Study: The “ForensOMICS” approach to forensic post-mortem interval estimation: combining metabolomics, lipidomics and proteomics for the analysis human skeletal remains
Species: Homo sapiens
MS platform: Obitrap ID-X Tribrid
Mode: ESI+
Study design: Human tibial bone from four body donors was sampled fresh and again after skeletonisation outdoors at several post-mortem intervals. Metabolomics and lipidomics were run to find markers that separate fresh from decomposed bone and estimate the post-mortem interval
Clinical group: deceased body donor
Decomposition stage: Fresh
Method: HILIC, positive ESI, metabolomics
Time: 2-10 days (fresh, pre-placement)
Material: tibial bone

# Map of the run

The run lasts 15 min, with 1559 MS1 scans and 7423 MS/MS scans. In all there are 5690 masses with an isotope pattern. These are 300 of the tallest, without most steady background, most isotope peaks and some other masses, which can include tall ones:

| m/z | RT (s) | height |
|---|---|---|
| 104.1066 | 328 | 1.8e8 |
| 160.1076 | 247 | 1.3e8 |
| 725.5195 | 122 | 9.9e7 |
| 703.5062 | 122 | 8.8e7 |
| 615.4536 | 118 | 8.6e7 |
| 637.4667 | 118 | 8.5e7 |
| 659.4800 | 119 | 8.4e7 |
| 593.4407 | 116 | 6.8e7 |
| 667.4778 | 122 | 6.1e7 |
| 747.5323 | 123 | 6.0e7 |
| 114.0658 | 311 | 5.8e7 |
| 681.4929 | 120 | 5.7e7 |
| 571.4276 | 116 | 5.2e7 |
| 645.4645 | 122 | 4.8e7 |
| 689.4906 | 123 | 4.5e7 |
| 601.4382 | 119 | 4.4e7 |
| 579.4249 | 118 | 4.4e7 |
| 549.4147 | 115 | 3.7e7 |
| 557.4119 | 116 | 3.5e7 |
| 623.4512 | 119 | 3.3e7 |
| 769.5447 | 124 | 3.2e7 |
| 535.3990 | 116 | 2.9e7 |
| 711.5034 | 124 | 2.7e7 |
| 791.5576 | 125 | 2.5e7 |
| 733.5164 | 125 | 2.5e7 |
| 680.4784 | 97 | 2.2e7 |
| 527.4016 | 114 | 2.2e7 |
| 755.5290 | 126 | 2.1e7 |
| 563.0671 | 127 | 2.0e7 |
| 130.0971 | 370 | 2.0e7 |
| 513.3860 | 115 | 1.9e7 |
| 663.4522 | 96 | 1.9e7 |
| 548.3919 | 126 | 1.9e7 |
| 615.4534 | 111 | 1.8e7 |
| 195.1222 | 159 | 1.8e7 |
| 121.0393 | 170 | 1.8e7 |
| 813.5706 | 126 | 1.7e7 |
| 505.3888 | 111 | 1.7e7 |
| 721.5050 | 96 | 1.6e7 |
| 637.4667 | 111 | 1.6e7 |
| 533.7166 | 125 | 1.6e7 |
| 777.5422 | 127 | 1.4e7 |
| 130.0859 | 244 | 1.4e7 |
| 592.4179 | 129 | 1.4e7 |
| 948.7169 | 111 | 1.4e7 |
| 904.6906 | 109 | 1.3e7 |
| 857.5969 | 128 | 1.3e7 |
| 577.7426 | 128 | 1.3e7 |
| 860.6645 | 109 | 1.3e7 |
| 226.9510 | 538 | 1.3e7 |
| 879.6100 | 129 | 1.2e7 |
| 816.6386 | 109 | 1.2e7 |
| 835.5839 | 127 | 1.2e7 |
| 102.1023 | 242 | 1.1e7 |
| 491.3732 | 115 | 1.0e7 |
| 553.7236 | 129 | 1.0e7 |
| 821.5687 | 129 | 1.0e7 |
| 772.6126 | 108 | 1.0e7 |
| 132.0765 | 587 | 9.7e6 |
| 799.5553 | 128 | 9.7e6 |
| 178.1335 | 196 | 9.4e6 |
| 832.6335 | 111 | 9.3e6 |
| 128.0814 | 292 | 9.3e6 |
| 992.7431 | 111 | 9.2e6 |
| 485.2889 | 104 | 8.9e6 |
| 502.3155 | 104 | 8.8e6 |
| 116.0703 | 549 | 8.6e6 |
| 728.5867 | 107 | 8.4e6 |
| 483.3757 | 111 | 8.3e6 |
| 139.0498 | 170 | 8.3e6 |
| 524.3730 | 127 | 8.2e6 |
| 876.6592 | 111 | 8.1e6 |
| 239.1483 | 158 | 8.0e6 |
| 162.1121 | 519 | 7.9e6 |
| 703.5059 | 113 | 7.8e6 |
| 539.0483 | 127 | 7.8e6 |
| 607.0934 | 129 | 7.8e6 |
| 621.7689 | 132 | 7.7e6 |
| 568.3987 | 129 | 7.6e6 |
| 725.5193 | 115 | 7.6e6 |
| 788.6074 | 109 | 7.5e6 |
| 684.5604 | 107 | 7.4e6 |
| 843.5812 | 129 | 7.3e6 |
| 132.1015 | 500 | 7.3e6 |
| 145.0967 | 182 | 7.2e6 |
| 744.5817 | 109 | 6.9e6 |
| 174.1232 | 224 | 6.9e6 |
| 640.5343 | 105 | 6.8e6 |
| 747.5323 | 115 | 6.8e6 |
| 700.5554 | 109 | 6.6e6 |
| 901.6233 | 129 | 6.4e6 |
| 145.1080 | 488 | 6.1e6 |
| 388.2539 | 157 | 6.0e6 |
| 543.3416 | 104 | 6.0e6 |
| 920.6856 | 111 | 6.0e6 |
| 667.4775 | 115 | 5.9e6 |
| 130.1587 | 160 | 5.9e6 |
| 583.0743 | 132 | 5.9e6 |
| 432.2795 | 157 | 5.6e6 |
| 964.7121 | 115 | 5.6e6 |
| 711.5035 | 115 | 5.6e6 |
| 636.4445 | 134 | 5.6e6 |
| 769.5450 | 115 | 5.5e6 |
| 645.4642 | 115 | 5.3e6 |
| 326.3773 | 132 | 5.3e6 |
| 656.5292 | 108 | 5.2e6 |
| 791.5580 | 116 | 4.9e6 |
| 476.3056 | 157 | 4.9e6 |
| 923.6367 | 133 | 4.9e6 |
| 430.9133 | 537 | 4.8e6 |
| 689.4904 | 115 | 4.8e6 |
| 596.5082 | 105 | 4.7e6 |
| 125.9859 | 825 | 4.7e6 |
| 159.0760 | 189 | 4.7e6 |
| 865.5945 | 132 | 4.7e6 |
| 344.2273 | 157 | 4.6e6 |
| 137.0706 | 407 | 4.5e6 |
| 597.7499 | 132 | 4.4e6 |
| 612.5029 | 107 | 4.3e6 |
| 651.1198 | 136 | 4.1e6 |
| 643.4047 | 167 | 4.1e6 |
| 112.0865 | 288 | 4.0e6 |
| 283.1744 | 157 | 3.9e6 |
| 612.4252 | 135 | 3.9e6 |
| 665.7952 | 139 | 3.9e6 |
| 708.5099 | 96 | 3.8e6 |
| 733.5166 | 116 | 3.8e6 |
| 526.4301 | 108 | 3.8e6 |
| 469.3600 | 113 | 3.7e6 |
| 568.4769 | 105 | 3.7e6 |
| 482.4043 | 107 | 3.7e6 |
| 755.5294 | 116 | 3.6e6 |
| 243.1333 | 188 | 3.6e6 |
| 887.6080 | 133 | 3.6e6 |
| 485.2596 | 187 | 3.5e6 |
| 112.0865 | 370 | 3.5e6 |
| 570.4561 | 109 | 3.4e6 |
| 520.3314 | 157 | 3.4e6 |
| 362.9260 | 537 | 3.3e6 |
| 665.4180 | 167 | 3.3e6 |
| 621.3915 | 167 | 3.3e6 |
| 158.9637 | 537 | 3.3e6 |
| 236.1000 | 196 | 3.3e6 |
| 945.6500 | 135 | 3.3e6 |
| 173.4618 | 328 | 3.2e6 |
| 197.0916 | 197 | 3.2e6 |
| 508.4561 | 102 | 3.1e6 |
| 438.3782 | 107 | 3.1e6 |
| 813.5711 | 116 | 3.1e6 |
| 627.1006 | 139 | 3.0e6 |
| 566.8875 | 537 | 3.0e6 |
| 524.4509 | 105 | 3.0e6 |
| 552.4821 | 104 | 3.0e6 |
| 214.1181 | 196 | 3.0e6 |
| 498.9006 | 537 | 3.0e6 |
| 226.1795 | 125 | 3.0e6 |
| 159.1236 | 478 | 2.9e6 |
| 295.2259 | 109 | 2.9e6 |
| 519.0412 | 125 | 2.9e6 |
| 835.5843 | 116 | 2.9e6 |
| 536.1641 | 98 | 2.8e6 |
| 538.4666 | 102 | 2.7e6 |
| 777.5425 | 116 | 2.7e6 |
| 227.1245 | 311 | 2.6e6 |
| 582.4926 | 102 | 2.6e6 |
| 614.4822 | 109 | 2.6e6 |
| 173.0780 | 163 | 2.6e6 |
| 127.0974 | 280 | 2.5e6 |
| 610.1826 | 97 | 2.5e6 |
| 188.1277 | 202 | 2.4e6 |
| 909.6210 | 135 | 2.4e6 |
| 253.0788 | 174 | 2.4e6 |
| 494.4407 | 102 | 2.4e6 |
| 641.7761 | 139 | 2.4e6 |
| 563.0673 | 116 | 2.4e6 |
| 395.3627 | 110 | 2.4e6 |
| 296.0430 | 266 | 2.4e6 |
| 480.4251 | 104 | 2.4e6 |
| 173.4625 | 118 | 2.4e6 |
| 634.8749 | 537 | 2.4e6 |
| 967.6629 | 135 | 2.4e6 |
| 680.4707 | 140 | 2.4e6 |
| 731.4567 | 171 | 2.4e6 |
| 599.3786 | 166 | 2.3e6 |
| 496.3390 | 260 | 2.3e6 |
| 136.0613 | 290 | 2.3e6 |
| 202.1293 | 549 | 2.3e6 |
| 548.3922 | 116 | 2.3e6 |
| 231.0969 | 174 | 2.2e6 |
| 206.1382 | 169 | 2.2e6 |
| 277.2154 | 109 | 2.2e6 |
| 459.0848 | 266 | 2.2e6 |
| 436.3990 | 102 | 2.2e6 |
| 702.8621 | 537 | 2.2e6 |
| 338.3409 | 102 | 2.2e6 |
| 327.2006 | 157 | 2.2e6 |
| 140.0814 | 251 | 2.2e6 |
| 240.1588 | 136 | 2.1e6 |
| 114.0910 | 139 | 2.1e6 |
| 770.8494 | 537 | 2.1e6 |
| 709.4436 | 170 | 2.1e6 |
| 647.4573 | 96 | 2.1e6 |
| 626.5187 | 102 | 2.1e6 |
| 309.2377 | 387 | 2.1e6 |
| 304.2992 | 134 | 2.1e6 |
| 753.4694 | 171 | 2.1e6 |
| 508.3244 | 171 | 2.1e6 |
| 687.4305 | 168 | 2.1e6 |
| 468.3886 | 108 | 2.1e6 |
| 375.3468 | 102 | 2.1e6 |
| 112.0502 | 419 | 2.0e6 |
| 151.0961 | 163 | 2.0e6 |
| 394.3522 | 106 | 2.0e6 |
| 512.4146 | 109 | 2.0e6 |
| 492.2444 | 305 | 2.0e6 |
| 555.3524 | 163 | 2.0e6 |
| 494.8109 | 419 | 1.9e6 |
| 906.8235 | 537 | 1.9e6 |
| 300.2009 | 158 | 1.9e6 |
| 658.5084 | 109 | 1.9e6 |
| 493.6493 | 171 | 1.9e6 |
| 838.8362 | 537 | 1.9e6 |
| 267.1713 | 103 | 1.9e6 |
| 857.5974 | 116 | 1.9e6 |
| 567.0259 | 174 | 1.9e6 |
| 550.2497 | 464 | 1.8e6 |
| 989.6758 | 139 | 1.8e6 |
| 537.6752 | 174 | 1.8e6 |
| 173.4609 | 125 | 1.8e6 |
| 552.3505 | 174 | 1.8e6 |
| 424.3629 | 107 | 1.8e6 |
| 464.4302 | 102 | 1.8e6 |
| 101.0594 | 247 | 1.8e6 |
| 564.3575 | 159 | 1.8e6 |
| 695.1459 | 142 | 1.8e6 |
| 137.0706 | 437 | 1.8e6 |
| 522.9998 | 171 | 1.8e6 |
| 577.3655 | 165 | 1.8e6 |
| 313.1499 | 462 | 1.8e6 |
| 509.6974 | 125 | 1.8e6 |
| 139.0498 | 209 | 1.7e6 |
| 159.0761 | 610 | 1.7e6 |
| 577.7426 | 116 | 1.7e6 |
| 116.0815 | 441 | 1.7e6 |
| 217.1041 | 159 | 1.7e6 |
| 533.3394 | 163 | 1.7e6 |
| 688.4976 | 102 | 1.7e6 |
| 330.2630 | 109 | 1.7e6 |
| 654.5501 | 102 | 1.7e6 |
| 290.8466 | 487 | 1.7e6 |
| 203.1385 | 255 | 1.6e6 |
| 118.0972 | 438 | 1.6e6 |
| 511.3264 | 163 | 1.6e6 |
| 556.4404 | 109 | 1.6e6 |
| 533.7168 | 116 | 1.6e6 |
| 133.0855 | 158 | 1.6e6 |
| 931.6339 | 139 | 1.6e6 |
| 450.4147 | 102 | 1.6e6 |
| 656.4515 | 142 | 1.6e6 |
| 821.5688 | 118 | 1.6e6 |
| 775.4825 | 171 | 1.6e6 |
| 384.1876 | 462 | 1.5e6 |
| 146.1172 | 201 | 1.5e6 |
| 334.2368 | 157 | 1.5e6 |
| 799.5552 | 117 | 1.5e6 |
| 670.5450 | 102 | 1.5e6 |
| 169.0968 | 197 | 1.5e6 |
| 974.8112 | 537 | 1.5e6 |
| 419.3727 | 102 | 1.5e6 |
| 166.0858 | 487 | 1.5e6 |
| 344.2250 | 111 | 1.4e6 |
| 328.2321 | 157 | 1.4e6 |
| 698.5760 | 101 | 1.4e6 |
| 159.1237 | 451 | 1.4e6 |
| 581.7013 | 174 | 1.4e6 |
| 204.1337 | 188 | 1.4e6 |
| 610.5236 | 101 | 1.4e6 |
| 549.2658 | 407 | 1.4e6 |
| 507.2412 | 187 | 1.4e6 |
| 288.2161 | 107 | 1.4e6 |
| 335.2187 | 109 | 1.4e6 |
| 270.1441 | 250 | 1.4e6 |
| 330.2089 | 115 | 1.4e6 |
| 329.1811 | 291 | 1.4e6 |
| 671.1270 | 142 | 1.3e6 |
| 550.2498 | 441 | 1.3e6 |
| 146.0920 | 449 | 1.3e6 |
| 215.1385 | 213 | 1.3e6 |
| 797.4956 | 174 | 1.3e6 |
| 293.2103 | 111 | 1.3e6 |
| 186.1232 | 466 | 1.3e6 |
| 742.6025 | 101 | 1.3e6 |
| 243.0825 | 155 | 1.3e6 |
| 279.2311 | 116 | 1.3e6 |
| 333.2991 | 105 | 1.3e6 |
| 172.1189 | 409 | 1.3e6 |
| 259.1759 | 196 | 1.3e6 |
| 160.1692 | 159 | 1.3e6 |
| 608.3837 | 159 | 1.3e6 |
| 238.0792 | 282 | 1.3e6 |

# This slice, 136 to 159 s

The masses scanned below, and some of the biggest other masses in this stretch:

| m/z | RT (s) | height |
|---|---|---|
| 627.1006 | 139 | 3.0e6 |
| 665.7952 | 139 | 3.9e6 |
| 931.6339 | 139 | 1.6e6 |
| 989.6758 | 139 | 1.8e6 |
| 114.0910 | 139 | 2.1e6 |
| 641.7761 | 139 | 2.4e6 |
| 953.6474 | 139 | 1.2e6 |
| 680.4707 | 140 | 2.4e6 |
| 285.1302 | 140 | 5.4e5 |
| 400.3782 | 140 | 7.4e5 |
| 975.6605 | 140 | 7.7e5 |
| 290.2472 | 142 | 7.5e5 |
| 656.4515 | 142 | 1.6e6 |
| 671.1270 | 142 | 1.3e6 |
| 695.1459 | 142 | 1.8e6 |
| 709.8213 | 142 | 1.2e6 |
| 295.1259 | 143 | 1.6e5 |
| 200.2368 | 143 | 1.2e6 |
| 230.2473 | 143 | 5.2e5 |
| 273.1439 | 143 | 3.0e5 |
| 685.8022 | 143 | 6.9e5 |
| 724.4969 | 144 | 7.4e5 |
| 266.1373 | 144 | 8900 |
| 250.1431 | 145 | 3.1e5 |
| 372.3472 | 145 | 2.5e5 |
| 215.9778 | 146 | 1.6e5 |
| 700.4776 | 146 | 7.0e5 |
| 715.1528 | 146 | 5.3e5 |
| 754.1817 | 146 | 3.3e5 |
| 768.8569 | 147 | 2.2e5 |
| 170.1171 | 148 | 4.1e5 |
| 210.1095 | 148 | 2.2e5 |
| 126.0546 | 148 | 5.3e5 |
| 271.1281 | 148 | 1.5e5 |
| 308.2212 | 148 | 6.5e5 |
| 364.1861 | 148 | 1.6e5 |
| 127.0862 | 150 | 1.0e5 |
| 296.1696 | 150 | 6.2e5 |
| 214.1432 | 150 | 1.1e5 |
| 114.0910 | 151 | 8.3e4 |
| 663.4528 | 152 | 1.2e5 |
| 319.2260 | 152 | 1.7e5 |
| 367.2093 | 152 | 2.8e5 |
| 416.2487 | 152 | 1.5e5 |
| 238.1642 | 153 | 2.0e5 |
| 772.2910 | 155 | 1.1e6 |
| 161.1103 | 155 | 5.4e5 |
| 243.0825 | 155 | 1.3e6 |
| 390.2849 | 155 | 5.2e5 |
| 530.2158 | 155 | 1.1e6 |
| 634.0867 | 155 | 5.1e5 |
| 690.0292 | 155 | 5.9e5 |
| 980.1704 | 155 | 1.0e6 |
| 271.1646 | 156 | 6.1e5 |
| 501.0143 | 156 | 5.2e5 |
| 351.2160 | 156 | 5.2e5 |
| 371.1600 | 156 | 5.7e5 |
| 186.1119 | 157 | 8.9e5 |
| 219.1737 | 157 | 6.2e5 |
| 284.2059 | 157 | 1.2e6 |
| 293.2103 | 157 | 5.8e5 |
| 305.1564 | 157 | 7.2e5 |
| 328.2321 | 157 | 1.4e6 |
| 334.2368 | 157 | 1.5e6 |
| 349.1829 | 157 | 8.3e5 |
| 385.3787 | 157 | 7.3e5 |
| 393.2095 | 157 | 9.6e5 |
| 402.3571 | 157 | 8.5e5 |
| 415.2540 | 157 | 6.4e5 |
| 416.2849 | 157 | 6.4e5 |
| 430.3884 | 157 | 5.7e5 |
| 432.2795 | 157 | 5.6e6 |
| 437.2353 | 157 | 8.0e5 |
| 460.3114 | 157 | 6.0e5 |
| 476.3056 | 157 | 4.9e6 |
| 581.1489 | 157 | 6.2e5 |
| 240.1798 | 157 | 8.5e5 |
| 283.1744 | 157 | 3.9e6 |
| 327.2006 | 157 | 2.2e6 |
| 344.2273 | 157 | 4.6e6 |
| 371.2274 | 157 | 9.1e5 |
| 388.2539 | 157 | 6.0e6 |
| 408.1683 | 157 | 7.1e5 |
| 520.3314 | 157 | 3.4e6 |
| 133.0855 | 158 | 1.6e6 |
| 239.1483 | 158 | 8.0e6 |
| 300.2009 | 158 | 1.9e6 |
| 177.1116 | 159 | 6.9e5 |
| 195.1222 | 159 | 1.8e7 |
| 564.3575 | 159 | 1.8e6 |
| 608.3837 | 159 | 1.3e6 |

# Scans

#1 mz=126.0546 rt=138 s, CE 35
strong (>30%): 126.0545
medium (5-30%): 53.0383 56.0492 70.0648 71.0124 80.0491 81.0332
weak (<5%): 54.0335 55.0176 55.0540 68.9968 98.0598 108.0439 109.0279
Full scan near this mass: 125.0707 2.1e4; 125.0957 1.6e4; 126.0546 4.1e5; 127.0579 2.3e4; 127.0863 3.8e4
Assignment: Composition C6H8NO2+; not identified further. May be an in-source fragment. Estimated probability 1.00.
Peak formulas, by exact mass: 53.0383 = C4H5+ (C2H3NO2 lost); 54.0335 = C3H4N+ (C3H4O2 lost); 55.0176 = C3H3O+ (C3H5NO lost); 55.0540 = C4H7+ (C2HNO2 lost); 56.0492 = C3H6N+ (C3H2O2 lost); 68.9968 = C3HO2+ (C3H7N lost); 70.0648 = C4H8N+ (C2O2 lost); 71.0124 = C3H3O2+ (C3H5N lost); 80.0491 = C5H6N+ (CH2O2 lost); 81.0332 = C5H5O+ (CH3NO lost); 98.0598 = C5H8NO+ (CO lost); 108.0439 = C6H6NO+ (H2O lost); 109.0279 = C6H5O2+ (NH3 lost); 126.0545 = C6H8NO2+ precursor

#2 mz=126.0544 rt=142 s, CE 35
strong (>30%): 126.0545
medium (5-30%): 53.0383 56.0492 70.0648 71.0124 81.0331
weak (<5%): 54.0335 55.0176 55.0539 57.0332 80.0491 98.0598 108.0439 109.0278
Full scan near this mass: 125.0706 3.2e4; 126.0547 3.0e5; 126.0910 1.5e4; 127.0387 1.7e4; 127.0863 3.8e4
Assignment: Composition C6H8NO2+; not identified further. May be an in-source fragment. Estimated probability 1.00.
Peak formulas, by exact mass: 53.0383 = C4H5+ (C2H3NO2 lost); 54.0335 = C3H4N+ (C3H4O2 lost); 55.0176 = C3H3O+ (C3H5NO lost); 55.0539 = C4H7+ (C2HNO2 lost); 56.0492 = C3H6N+ (C3H2O2 lost); 57.0332 = C3H5O+ (C3H3NO lost); 70.0648 = C4H8N+ (C2O2 lost); 71.0124 = C3H3O2+ (C3H5N lost); 80.0491 = C5H6N+ (CH2O2 lost); 81.0331 = C5H5O+ (CH3NO lost); 98.0598 = C5H8NO+ (CO lost); 108.0439 = C6H6NO+ (H2O lost); 109.0278 = C6H5O2+ (NH3 lost); 126.0545 = C6H8NO2+ precursor

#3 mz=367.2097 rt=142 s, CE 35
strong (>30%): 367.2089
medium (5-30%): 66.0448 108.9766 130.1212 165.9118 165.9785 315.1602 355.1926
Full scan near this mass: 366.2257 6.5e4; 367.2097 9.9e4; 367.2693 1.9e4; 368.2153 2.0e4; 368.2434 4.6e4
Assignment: Ion formula probably C18H32NaO6+. A better scan would help confirm this.

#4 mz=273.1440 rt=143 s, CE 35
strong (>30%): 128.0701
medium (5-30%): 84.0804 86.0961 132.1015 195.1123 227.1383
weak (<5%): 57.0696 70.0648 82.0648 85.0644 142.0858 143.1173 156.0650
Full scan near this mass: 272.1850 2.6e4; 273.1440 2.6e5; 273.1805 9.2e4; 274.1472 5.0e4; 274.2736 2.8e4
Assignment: Ion C12H21N2O5+, likely [M+H]+ of C12H20N2O5; structure open. Estimated probability 0.97. Class: Carboxylic acids and derivatives.
Chance of each structure for C12H20N2O5 [M+H]+: 0.22 COC(=O)N1CCCC1C(=O)NC(C(=O)O)C(C)C (in silico); 0.78 something else
Peak formulas, by exact mass: 70.0648 = C4H8N+; 84.0804 = C5H10N+; 86.0961 = C5H12N+; 128.0701 = C6H10NO2+; 132.1015 = C6H14NO2+; 156.0650 = C7H10NO3+; 195.1123 = C10H15N2O2+ (C2H6O3 lost); 227.1383 = C11H19N2O3+ (CH2O2 lost)

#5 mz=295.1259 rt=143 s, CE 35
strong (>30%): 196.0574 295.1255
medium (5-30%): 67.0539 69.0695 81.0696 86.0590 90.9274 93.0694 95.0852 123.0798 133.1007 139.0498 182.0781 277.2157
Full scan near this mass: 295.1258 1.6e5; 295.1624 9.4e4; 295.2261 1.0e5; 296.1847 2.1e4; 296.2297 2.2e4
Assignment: Appears at about the same time as scan 4, and together they fit one molecule, C12H20N2O5, as [M+H]+ there and [M+Na]+ here. That would make the ion C12H20N2NaO5+.
Peak formulas, by exact mass: 67.0539 = C5H7+; 69.0695 = C5H9+; 81.0696 = C6H9+; 86.0590 = C4H8NO+; 93.0694 = C7H9+; 95.0852 = C7H11+; 123.0798 = C8H11O+; 133.1007 = C10H13+; 139.0498 = C6H7N2O2+; 182.0781 = C7H13NNaO3+; 196.0574 = C7H11NNaO4+ (C5H9NO lost); 295.1255 = C12H20N2NaO5+ precursor

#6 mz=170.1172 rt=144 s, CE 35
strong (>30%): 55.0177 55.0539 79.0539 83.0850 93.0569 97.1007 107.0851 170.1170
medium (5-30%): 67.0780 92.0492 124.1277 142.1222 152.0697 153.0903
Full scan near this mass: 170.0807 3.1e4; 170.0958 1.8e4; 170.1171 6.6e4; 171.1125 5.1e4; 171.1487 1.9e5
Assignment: Composition C9H16NO2+; not identified further. Estimated probability 1.00.
Peak formulas, by exact mass: 55.0177 = C3H3O+; 55.0539 = C4H7+; 79.0539 = C6H7+ (C3H9NO2 lost); 83.0850 = C6H11+ (C3H5NO2 lost); 92.0492 = C6H6N+; 93.0569 = C6H7N+•; 97.1007 = C7H13+ (C2H3NO2 lost); 107.0851 = C8H11+ (CH5NO2 lost); 142.1222 = C8H16NO+ (CO lost); 153.0903 = C9H13O2+ (NH3 lost); 170.1170 = C9H16NO2+ precursor

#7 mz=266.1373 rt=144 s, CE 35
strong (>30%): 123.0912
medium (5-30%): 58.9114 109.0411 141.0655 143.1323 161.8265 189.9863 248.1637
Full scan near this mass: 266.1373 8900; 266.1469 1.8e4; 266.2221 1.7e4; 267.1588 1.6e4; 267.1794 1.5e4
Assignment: Ion formula probably C14H20NO4+. A better scan would help confirm this. Much of the strong signal is not assigned to this ion. The spectrum may be mixed.

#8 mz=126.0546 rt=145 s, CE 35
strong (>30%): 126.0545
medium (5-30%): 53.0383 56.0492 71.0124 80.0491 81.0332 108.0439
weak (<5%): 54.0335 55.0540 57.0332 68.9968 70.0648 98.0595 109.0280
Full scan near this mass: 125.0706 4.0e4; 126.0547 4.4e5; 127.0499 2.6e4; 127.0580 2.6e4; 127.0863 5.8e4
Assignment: Ion C6H8NO2+, likely [M+H]+ of C6H7NO2; structure open. Estimated probability 0.99.
Chance of each structure for C6H7NO2 [M+H]+: 0.06 2-methyl-4H-1,4-oxazepin-5-one, CC1=CNC(=O)C=CO1; 0.04 Cc1occc(=O)c1N (in silico); 0.03 Cc1c(N)occc1=O (in silico); 0.87 something else
Peak formulas, by exact mass: 53.0383 = C4H5+ (C2H3NO2 lost); 54.0335 = C3H4N+ (C3H4O2 lost); 55.0540 = C4H7+ (C2HNO2 lost); 56.0492 = C3H6N+ (C3H2O2 lost); 57.0332 = C3H5O+ (C3H3NO lost); 68.9968 = C3HO2+ (C3H7N lost); 70.0648 = C4H8N+ (C2O2 lost); 71.0124 = C3H3O2+ (C3H5N lost); 80.0491 = C5H6N+ (CH2O2 lost); 81.0332 = C5H5O+ (CH3NO lost); 98.0595 = C5H8NO+ (CO lost); 108.0439 = C6H6NO+ (H2O lost); 109.0280 = C6H5O2+ (NH3 lost); 126.0545 = C6H8NO2+ precursor

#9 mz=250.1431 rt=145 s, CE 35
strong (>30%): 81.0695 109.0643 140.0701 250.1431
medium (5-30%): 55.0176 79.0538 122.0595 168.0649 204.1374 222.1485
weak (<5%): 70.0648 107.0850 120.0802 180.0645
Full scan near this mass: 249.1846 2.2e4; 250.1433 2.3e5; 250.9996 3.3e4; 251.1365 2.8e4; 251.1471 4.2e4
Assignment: Composition C14H20NO3+; not identified further. Estimated probability 1.00. Class: Carboxylic acids and derivatives.
Peak formulas, by exact mass: 55.0176 = C3H3O+; 70.0648 = C4H8N+; 79.0538 = C6H7+; 81.0695 = C6H9+; 107.0850 = C8H11+; 109.0643 = C7H9O+; 120.0802 = C8H10N+; 122.0595 = C7H8NO+; 140.0701 = C7H10NO2+; 168.0649 = C8H10NO3+ (C6H10 lost); 180.0645 = C9H10NO3+ (C5H10 lost); 204.1374 = C13H18NO+ (CH2O2 lost); 222.1485 = C13H20NO2+ (CO lost); 250.1431 = C14H20NO3+ precursor

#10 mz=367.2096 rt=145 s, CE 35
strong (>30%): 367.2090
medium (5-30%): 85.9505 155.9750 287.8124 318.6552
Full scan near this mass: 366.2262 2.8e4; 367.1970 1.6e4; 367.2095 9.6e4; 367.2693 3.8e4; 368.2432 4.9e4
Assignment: Ion formula probably C18H32NaO6+. A better scan would help confirm this.

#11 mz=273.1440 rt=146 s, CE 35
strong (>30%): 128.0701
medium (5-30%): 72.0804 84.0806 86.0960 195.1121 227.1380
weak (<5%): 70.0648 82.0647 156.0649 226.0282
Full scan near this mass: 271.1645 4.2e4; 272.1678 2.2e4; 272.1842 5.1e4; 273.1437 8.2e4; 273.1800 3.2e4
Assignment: Ion C12H21N2O5+, likely [M+H]+ of C12H20N2O5; structure open. Estimated probability 0.98. Class: Carboxylic acids and derivatives.
Chance of each structure for C12H20N2O5 [M+H]+: 0.22 COC(=O)N1CCCC1C(=O)NC(C(=O)O)C(C)C (in silico); 0.78 something else
Peak formulas, by exact mass: 70.0648 = C4H8N+; 72.0804 = C4H10N+; 84.0806 = C5H10N+; 86.0960 = C5H12N+; 128.0701 = C6H10NO2+; 156.0649 = C7H10NO3+; 195.1121 = C10H15N2O2+ (C2H6O3 lost); 227.1380 = C11H19N2O3+ (CH2O2 lost)

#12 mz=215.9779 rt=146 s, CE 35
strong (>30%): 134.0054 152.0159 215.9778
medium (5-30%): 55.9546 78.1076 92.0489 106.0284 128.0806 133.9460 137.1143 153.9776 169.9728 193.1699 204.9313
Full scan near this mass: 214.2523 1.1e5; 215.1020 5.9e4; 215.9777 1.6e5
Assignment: Tentatively 2-Benzothiazolesulfonic acid, O=S(=O)(O)c1nc2ccccc2s1 (C7H5NO3S2, [M+H]+). Estimated probability 0.50. Class: Benzothiazoles.
Chance of each structure for C7H5NO3S2 [M+H]+: 0.50 2-Benzothiazolesulfonic acid, O=S(=O)(O)c1nc2ccccc2s1; 0.50 something else
Peak formulas, by exact mass: 92.0489 = C6H6N+; 106.0284 = C6H4NO+; 134.0054 = C7H4NS+ (H2O3S lost); 152.0159 = C7H6NOS+ (O2S lost); 153.9776 = C6H4NS2+ (CH2O3 lost); 169.9728 = C6H4NOS2+ (CH2O2 lost); 215.9778 = C7H6NO3S2+ precursor

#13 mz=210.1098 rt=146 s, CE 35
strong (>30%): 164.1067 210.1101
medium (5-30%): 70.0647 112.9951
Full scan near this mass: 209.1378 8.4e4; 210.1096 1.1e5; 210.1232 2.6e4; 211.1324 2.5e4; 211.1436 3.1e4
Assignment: Composition C9H17NNaO3+; not identified further. Another ion of the same compound would help confirm this.

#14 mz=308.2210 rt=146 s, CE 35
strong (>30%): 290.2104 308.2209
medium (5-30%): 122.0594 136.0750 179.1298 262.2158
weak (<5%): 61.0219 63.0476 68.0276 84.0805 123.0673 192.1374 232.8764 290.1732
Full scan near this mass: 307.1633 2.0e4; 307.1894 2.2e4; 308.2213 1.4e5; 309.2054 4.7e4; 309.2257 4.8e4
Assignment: Ion C18H30NO3+, likely [M+H]+ of C18H29NO3; structure open. Estimated probability 0.96.
Peak formulas, by exact mass: 84.0805 = C5H10N+; 122.0594 = C7H8NO+; 136.0750 = C8H10NO+; 179.1298 = C11H17NO+•; 192.1374 = C12H18NO+; 262.2158 = C17H28NO+ (CH2O2 lost); 290.2104 = C18H28NO2+ (H2O lost); 308.2209 = C18H30NO3+ precursor

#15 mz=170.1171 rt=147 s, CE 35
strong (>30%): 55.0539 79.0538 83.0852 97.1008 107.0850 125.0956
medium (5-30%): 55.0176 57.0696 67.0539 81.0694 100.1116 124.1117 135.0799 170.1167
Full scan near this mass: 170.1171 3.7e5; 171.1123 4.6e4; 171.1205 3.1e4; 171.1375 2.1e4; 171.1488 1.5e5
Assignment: Composition C9H16NO2+; not identified further. Estimated probability 1.00.
Peak formulas, by exact mass: 55.0176 = C3H3O+; 55.0539 = C4H7+; 57.0696 = C4H9+; 67.0539 = C5H7+; 79.0538 = C6H7+ (C3H9NO2 lost); 81.0694 = C6H9+ (C3H7NO2 lost); 83.0852 = C6H11+ (C3H5NO2 lost); 97.1008 = C7H13+ (C2H3NO2 lost); 100.1116 = C6H14N+ (C3H2O2 lost); 107.0850 = C8H11+ (CH5NO2 lost); 124.1117 = C8H14N+ (CH2O2 lost); 125.0956 = C8H13O+ (CH3NO lost); 135.0799 = C9H11O+ (H2O + NH3 lost); 170.1167 = C9H16NO2+ precursor

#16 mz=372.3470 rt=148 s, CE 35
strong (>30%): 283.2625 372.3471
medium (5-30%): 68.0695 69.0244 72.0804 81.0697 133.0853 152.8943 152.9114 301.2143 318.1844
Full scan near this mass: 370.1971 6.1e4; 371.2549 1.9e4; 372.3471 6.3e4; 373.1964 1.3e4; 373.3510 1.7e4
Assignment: [M]+ of C22H46NO3; a weak lead is 2-hexadecanoyloxyethyl-(2-hydroxyethyl)-dimethylazanium, CCCCCCCCCCCCCCCC(=O)OCC[N+](C)(C)CCO or something close to it. A better scan would help confirm this. Estimated probability 0.68.
Peak formulas, by exact mass: 72.0804 = C4H10N+; 81.0697 = C6H9+; 283.2625 = C18H35O2+ (C4H11NO lost); 372.3471 = C22H46NO3+ precursor

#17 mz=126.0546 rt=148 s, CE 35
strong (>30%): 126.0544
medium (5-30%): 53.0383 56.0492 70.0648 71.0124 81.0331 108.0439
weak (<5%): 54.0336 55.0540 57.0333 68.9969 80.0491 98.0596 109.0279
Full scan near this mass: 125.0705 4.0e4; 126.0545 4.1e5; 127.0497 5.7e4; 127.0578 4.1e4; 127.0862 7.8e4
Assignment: Ion C6H8NO2+, likely [M+H]+ of C6H7NO2; structure open. Estimated probability 0.99.
Chance of each structure for C6H7NO2 [M+H]+: 0.06 2-methyl-4H-1,4-oxazepin-5-one, CC1=CNC(=O)C=CO1; 0.04 Cc1occc(=O)c1N (in silico); 0.03 Cc1c(N)occc1=O (in silico); 0.87 something else
Peak formulas, by exact mass: 53.0383 = C4H5+ (C2H3NO2 lost); 54.0336 = C3H4N+ (C3H4O2 lost); 55.0540 = C4H7+ (C2HNO2 lost); 56.0492 = C3H6N+ (C3H2O2 lost); 57.0333 = C3H5O+ (C3H3NO lost); 68.9969 = C3HO2+ (C3H7N lost); 70.0648 = C4H8N+ (C2O2 lost); 71.0124 = C3H3O2+ (C3H5N lost); 80.0491 = C5H6N+ (CH2O2 lost); 81.0331 = C5H5O+ (CH3NO lost); 98.0596 = C5H8NO+ (CO lost); 108.0439 = C6H6NO+ (H2O lost); 109.0279 = C6H5O2+ (NH3 lost); 126.0544 = C6H8NO2+ precursor

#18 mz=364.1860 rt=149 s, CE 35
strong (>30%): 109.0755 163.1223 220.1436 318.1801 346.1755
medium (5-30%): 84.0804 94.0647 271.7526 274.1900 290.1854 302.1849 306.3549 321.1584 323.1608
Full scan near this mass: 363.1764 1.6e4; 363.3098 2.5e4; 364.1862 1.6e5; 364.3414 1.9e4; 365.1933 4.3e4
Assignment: Ion formula probably C18H26N3O5+. Estimated probability 0.51.
Peak formulas, by exact mass: 84.0804 = C5H10N+; 94.0647 = C6H8N+; 109.0755 = C6H9N2+; 163.1223 = C10H15N2+; 220.1436 = C12H18N3O+; 274.1900 = C16H24N3O+ (C2H2O4 lost); 290.1854 = C16H24N3O2+ (C2H2O3 lost); 302.1849 = C17H24N3O2+ (CH2O3 lost); 318.1801 = C17H24N3O3+ (CH2O2 lost); 346.1755 = C18H24N3O4+ (H2O lost)

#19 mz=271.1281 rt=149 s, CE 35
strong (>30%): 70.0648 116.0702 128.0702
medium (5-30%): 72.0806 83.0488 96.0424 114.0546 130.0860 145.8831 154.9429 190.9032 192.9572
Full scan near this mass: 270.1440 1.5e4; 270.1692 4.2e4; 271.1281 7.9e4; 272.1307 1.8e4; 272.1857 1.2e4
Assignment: Ion C12H19N2O5+, likely [M+H]+ of C12H18N2O5; structure open. Estimated probability 0.97. Class: Carboxylic acids and derivatives.
Chance of each structure for C12H18N2O5 [M+H]+: 0.13 COC(=O)C1CCCN1C(=O)N1CCCC1C(=O)O; 0.87 something else
Peak formulas, by exact mass: 70.0648 = C4H8N+; 72.0806 = C4H10N+; 83.0488 = C5H7O+; 114.0546 = C5H8NO2+; 116.0702 = C5H10NO2+; 128.0702 = C6H10NO2+; 130.0860 = C6H12NO2+

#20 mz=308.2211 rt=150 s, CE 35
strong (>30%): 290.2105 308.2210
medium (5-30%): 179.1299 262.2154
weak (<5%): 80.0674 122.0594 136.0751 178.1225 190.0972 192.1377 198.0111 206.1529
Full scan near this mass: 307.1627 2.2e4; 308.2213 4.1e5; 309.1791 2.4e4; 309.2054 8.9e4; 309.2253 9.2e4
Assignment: Ion C18H30NO3+, likely [M+H]+ of C18H29NO3; structure open. Estimated probability 0.98. Class: Pyridines and derivatives.
Peak formulas, by exact mass: 122.0594 = C7H8NO+; 136.0751 = C8H10NO+; 179.1299 = C11H17NO+•; 192.1377 = C12H18NO+; 262.2154 = C17H28NO+ (CH2O2 lost); 290.2105 = C18H28NO2+ (H2O lost); 308.2210 = C18H30NO3+ precursor

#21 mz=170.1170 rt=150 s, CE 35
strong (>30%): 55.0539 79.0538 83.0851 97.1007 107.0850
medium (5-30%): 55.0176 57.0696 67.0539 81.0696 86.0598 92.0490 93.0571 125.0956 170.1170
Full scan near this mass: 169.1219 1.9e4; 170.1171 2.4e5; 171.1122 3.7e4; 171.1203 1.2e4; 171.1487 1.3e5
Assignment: Composition C9H16NO2+; not identified further. Estimated probability 1.00.
Peak formulas, by exact mass: 55.0176 = C3H3O+; 55.0539 = C4H7+; 57.0696 = C4H9+; 67.0539 = C5H7+; 79.0538 = C6H7+ (C3H9NO2 lost); 81.0696 = C6H9+ (C3H7NO2 lost); 83.0851 = C6H11+ (C3H5NO2 lost); 86.0598 = C4H8NO+ (C5H8O lost); 92.0490 = C6H6N+; 93.0571 = C6H7N+•; 97.1007 = C7H13+ (C2H3NO2 lost); 107.0850 = C8H11+ (CH5NO2 lost); 125.0956 = C8H13O+ (CH3NO lost); 170.1170 = C9H16NO2+ precursor

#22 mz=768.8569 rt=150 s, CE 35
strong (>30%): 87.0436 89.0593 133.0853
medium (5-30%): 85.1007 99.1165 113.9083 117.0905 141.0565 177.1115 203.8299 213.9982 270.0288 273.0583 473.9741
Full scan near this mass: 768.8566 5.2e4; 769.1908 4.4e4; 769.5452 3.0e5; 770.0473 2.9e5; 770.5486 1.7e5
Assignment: Not annotated. The spectrum may be mixed.

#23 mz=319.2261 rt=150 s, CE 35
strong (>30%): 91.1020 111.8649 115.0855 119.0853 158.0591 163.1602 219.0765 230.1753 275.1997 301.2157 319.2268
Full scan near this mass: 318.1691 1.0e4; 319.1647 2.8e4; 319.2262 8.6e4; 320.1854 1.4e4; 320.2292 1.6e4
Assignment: Ion formula probably C20H31O3+. Much of the strong signal is not assigned to this ion.

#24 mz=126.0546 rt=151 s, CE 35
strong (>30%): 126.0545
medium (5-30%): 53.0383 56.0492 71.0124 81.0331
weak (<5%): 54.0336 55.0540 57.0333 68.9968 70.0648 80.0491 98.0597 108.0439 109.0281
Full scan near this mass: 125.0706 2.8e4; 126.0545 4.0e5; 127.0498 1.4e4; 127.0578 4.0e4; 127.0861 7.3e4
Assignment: Ion C6H8NO2+, likely [M+H]+ of C6H7NO2; structure open. Estimated probability 0.99.
Chance of each structure for C6H7NO2 [M+H]+: 0.06 2-methyl-4H-1,4-oxazepin-5-one, CC1=CNC(=O)C=CO1; 0.04 Cc1occc(=O)c1N (in silico); 0.03 Cc1c(N)occc1=O (in silico); 0.87 something else
Peak formulas, by exact mass: 53.0383 = C4H5+ (C2H3NO2 lost); 54.0336 = C3H4N+ (C3H4O2 lost); 55.0540 = C4H7+ (C2HNO2 lost); 56.0492 = C3H6N+ (C3H2O2 lost); 57.0333 = C3H5O+ (C3H3NO lost); 68.9968 = C3HO2+ (C3H7N lost); 70.0648 = C4H8N+ (C2O2 lost); 71.0124 = C3H3O2+ (C3H5N lost); 80.0491 = C5H6N+ (CH2O2 lost); 81.0331 = C5H5O+ (CH3NO lost); 98.0597 = C5H8NO+ (CO lost); 108.0439 = C6H6NO+ (H2O lost); 109.0281 = C6H5O2+ (NH3 lost); 126.0545 = C6H8NO2+ precursor

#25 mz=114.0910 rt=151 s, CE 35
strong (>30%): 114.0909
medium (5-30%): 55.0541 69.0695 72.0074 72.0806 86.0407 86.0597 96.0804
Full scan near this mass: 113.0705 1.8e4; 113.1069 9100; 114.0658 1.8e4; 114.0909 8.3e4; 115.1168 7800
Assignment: Composition C6H12NO+; not identified further. Estimated probability 1.00.
Peak formulas, by exact mass: 55.0541 = C4H7+ (C2H5NO lost); 69.0695 = C5H9+ (CH3NO lost); 72.0806 = C4H10N+ (C2H2O lost); 86.0597 = C4H8NO+ (C2H4 lost); 96.0804 = C6H10N+ (H2O lost); 114.0909 = C6H12NO+ precursor

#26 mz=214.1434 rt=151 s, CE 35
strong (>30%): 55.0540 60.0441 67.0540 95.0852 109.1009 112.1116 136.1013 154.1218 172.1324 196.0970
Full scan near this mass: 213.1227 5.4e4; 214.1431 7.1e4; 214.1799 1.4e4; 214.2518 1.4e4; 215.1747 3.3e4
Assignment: Composition C11H20NO3+; not identified further. Estimated probability 1.00. Class: Carboxylic acids and derivatives.
Peak formulas, by exact mass: 55.0540 = C4H7+; 60.0441 = C2H6NO+; 67.0540 = C5H7+; 95.0852 = C7H11+; 109.1009 = C8H13+; 112.1116 = C7H14N+; 154.1218 = C9H16NO+ (C2H4O2 lost); 172.1324 = C9H18NO2+ (C2H2O lost)

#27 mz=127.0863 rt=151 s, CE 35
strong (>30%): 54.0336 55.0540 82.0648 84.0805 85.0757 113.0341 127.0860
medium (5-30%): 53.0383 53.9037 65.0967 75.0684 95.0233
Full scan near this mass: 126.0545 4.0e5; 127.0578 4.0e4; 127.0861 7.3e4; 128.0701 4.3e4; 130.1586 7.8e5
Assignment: Composition C6H11N2O+; not identified further. May be an in-source fragment. Estimated probability 0.98.
Peak formulas, by exact mass: 53.0383 = C4H5+ (C2H6N2O lost); 54.0336 = C3H4N+ (C3H7NO lost); 55.0540 = C4H7+ (C2H4N2O lost); 82.0648 = C5H8N+ (CH3NO lost); 84.0805 = C5H10N+ (HNCO lost); 85.0757 = C4H9N2+ (C2H2O lost); 127.0860 = C6H11N2O+ precursor

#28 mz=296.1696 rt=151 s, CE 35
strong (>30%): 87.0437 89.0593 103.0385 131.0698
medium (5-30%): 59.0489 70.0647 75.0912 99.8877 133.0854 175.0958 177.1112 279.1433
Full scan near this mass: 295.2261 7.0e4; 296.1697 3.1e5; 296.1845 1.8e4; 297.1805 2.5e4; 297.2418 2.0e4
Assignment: Composition C12H26NO7+; not identified further. Estimated probability 0.91.
Peak formulas, by exact mass: 59.0489 = C3H7O+; 87.0437 = C4H7O2+; 89.0593 = C4H9O2+; 103.0385 = C4H7O3+; 131.0698 = C6H11O3+; 133.0854 = C6H13O3+; 175.0958 = C8H15O4+; 177.1112 = C8H17O4+; 279.1433 = C12H23O7+ (NH3 lost)

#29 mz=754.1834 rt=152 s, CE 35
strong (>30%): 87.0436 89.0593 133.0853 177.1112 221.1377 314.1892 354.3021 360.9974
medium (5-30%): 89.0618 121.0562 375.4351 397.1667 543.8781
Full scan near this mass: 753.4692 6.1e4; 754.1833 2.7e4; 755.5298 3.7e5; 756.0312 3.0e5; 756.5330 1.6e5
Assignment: Unassigned.

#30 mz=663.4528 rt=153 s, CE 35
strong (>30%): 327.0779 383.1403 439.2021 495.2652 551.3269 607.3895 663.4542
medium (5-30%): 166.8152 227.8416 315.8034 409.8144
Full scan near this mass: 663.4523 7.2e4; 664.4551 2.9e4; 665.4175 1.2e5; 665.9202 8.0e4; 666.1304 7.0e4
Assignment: C42H63O4P, [M+H]+: Tris(2,4-di-tert-butylphenyl)phosphate or an isomer (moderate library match). CC(C)(C)c1ccc(OP(=O)(Oc2ccc(C(C)(C)C)cc2C(C)(C)C)Oc2ccc(C(C)(C)C)cc2C(C)(C)C)c(C(C)(C)C)c1. Compound class: Organic acids and derivatives / Organic phosphoric acids and derivatives.
Peak formulas, by exact mass: 439.2021 = C26H32O4P+; 495.2652 = C30H40O4P+; 551.3269 = C34H48O4P+; 607.3895 = C38H56O4P+ (C4H8 lost); 663.4542 = C42H64O4P+ precursor

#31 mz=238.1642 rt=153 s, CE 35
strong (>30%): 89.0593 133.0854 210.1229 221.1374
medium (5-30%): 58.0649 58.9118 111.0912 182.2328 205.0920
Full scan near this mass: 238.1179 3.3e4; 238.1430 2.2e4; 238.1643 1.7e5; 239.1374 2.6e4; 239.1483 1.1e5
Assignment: Ion C10H24NO5+, likely [M+NH4]+ of C10H20O5; structure open. Estimated probability 0.99. Class: Organooxygen compounds.
Chance of each structure: 0.46 15-Crown-5, C1COCCOCCOCCOCCO1 as [M+NH4]+; 0.11 1,2,5,8,11-pentaoxacyclopentadecane, C1CCOOCCOCCOCCOC1 as [M+NH4]+; 0.07 2-[2-[2-[2-(2-aminoethoxy)ethoxy]ethoxy]ethoxy]ethanol, NCCOCCOCCOCCOCCO as [M+H]+; 0.04 1,2,5,8,13-pentaoxacyclopentadecane, C1CCOCCOOCCOCCOC1 as [M+NH4]+; 0.03 C1COCCOCCOCCOCOC1 as [M+NH4]+ (in silico); 0.29 something else
Peak formulas, by exact mass: 89.0593 = C4H9O2+; 133.0854 = C6H13O3+; 221.1374 = C10H21O5+ (NH3 lost)

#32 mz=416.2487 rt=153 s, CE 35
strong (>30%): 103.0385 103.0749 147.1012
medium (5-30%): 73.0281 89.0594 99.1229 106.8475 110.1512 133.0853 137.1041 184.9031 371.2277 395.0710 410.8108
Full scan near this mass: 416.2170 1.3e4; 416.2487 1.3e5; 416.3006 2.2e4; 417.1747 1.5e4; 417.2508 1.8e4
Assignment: Formula candidates: C17H38NO10+, score 0.25. Neutral losses: CH3NO to 371.2277.

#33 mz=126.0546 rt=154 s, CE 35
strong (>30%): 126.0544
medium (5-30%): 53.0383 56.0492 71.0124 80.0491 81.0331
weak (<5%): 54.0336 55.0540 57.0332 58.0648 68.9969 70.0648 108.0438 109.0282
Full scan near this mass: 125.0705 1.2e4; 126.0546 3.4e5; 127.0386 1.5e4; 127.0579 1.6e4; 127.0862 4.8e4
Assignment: Composition C6H8NO2+; not identified further. Estimated probability 1.00.
Peak formulas, by exact mass: 53.0383 = C4H5+ (C2H3NO2 lost); 54.0336 = C3H4N+ (C3H4O2 lost); 55.0540 = C4H7+ (C2HNO2 lost); 56.0492 = C3H6N+ (C3H2O2 lost); 57.0332 = C3H5O+ (C3H3NO lost); 68.9969 = C3HO2+ (C3H7N lost); 70.0648 = C4H8N+ (C2O2 lost); 71.0124 = C3H3O2+ (C3H5N lost); 80.0491 = C5H6N+ (CH2O2 lost); 81.0331 = C5H5O+ (CH3NO lost); 108.0438 = C6H6NO+ (H2O lost); 109.0282 = C6H5O2+ (NH3 lost); 126.0544 = C6H8NO2+ precursor

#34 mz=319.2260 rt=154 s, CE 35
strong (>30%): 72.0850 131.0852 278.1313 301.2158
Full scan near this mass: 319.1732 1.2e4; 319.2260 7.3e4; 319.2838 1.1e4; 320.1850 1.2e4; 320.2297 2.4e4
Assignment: Composition C20H31O3+; not identified further. Estimated probability 0.99.
Peak formulas, by exact mass: 131.0852 = C10H11+; 301.2158 = C20H29O2+ (H2O lost)

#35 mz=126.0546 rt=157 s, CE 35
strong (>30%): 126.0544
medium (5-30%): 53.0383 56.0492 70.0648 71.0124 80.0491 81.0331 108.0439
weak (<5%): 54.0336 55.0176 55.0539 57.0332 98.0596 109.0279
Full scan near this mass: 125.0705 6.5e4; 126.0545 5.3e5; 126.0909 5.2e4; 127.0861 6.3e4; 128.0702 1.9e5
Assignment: Composition C6H8NO2+; not identified further. Estimated probability 1.00.
Peak formulas, by exact mass: 53.0383 = C4H5+ (C2H3NO2 lost); 54.0336 = C3H4N+ (C3H4O2 lost); 55.0176 = C3H3O+ (C3H5NO lost); 55.0539 = C4H7+ (C2HNO2 lost); 56.0492 = C3H6N+ (C3H2O2 lost); 57.0332 = C3H5O+ (C3H3NO lost); 70.0648 = C4H8N+ (C2O2 lost); 71.0124 = C3H3O2+ (C3H5N lost); 80.0491 = C5H6N+ (CH2O2 lost); 81.0331 = C5H5O+ (CH3NO lost); 98.0596 = C5H8NO+ (CO lost); 108.0439 = C6H6NO+ (H2O lost); 109.0279 = C6H5O2+ (NH3 lost); 126.0544 = C6H8NO2+ precursor

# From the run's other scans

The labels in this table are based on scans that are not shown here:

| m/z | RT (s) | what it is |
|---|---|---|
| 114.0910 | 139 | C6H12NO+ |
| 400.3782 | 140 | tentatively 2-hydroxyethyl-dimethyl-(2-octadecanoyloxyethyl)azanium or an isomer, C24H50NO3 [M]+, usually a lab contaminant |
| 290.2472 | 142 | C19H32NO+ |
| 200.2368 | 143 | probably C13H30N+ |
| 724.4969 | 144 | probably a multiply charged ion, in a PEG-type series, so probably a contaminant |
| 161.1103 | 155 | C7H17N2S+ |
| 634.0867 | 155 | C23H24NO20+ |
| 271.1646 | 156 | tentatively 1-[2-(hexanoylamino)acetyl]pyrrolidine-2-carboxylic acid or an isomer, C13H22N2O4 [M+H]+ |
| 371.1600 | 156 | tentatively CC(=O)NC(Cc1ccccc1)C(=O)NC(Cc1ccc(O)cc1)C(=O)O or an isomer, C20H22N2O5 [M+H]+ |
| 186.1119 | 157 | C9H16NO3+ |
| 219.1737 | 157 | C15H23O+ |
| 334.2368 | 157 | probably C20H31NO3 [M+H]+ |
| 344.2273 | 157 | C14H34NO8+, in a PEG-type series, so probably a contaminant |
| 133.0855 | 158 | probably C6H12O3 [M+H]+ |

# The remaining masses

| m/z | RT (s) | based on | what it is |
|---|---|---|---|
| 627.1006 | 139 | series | likely an ethoxylated polymer, in a series 44.026 Da apart in neutral mass |
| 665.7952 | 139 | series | likely an ethoxylated polymer, in a series 44.026 Da apart in neutral mass |
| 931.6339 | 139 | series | likely an ethoxylated polymer, in a series 44.026 Da apart in neutral mass |
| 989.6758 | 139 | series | likely an ethoxylated polymer, in a series 44.026 Da apart in neutral mass |
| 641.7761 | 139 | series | likely an ethoxylated polymer, in a series 44.026 Da apart in neutral mass |
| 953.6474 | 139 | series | likely an ethoxylated polymer, in a series 44.026 Da apart in neutral mass |
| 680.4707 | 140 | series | likely an ethoxylated polymer, in a series 44.026 Da apart in neutral mass |
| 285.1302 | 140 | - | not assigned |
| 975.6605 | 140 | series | likely an ethoxylated polymer, in a series 44.026 Da apart in neutral mass |
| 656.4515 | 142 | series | likely an ethoxylated polymer, in a series 44.026 Da apart in neutral mass |
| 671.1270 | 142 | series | likely an ethoxylated polymer, in a series 44.026 Da apart in neutral mass |
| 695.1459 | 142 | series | likely an ethoxylated polymer, in a series 44.026 Da apart in neutral mass |
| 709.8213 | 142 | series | likely an ethoxylated polymer, in a series 44.026 Da apart in neutral mass |
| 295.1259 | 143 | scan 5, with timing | probably [M+Na]+ of the molecule that gives 273.1439 (C12H20N2O5) |
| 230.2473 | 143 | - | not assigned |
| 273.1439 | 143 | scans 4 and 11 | probably C12H20N2O5 [M+H]+ |
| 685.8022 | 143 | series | likely an ethoxylated polymer, in a series 44.026 Da apart in neutral mass |
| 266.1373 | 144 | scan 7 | tentatively C14H20NO4+ (the spectrum may be mixed) |
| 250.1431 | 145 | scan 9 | C14H20NO3+ |
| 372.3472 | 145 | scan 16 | tentatively 2-hexadecanoyloxyethyl-(2-hydroxyethyl)-dimethylazanium or an isomer, C22H46NO3 [M]+ |
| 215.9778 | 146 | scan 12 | tentatively 2-Benzothiazolesulfonic acid, C7H5NO3S2 [M+H]+, usually a lab contaminant |
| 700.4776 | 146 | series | likely an ethoxylated polymer, in a series 44.026 Da apart in neutral mass |
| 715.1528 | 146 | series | likely an ethoxylated polymer, in a series 44.026 Da apart in neutral mass |
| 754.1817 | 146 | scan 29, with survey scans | probably an isotope peak of 753.8475 |
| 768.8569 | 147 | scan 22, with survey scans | probably an isotope peak of 768.5231 |
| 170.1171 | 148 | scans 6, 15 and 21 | C9H16NO2+ |
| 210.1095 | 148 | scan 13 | probably C9H17NNaO3+ |
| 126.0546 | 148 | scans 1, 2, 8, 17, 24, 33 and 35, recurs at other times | probably C6H7NO2 [M+H]+ (perhaps background, or a peak's tail) |
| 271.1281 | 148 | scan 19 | probably C12H18N2O5 [M+H]+ |
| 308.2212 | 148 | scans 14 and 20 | probably C18H29NO3 [M+H]+ |
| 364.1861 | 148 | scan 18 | tentatively C18H26N3O5+ |
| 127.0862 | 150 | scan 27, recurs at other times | C6H11N2O+ (perhaps background, or a peak's tail) |
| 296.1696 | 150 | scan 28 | C12H26NO7+ |
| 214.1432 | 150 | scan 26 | C11H20NO3+ |
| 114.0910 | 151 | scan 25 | C6H12NO+ |
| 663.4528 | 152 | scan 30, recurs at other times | tentatively Tris(2,4-di-tert-butylphenyl)phosphate or an isomer, C42H63O4P [M+H]+, usually a lab contaminant (perhaps background, or a peak's tail) |
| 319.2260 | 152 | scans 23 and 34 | tentatively C20H31O3+ (the spectrum may be mixed) |
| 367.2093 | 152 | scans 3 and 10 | tentatively C18H32NaO6+ |
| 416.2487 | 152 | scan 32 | not assigned |
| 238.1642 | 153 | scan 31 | probably C10H20O5 [M+NH4]+ |
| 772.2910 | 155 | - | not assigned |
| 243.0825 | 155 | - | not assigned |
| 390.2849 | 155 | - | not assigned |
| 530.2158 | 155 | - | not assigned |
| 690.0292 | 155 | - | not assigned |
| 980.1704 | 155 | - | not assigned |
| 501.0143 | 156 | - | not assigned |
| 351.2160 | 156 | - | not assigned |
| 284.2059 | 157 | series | likely an ethoxylated polymer, in a series 44.026 Da apart in neutral mass |
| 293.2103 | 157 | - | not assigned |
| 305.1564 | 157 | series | likely an ethoxylated polymer, in a series 44.026 Da apart in neutral mass |
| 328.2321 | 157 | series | likely an ethoxylated polymer, in a series 44.026 Da apart in neutral mass |
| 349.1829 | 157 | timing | probably [M+Na]+ of the molecule that gives 344.2273 (C14H30O8), in a PEG-type series, so probably a contaminant |
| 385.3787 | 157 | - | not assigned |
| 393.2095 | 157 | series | likely an ethoxylated polymer, in a series 44.026 Da apart in neutral mass |
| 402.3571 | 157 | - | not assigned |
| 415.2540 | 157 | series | likely an ethoxylated polymer, in a series 44.026 Da apart in neutral mass |
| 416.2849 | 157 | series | likely an ethoxylated polymer, in a series 44.026 Da apart in neutral mass |
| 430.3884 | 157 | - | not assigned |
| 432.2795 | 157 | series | likely an ethoxylated polymer, in a series 44.026 Da apart in neutral mass |
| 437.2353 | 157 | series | likely an ethoxylated polymer, in a series 44.026 Da apart in neutral mass |
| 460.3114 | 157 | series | likely an ethoxylated polymer, in a series 44.026 Da apart in neutral mass |
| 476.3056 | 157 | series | likely an ethoxylated polymer, in a series 44.026 Da apart in neutral mass |
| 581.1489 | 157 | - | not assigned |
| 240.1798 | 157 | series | likely an ethoxylated polymer, in a series 44.026 Da apart in neutral mass |
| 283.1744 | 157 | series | likely an ethoxylated polymer, in a series 44.026 Da apart in neutral mass |
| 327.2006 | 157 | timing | probably [M+H]+ of the molecule that gives 344.2273 (C14H30O8), in a PEG-type series, so probably a contaminant |
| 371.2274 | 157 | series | likely an ethoxylated polymer, in a series 44.026 Da apart in neutral mass |
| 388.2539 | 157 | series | likely an ethoxylated polymer, in a series 44.026 Da apart in neutral mass |
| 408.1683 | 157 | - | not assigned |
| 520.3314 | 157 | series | likely an ethoxylated polymer, in a series 44.026 Da apart in neutral mass |
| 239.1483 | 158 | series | likely an ethoxylated polymer, in a series 44.026 Da apart in neutral mass |
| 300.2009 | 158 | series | likely an ethoxylated polymer, in a series 44.026 Da apart in neutral mass |
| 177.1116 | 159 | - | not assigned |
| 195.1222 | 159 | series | likely an ethoxylated polymer, in a series 44.026 Da apart in neutral mass |
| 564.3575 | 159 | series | likely an ethoxylated polymer, in a series 44.026 Da apart in neutral mass |
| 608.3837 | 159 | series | likely an ethoxylated polymer, in a series 44.026 Da apart in neutral mass |

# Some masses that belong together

- At 143 s, 2 masses probably come from one molecule, C12H20N2O5: 273.1439 [M+H]+ and 295.1259 [M+Na]+.
- At 157 s, 3 masses probably come from one molecule, C14H30O8, in a PEG-type series, so probably a contaminant: 344.2273 [M+NH4]+, 327.2006 [M+H]+ and 349.1829 [M+Na]+.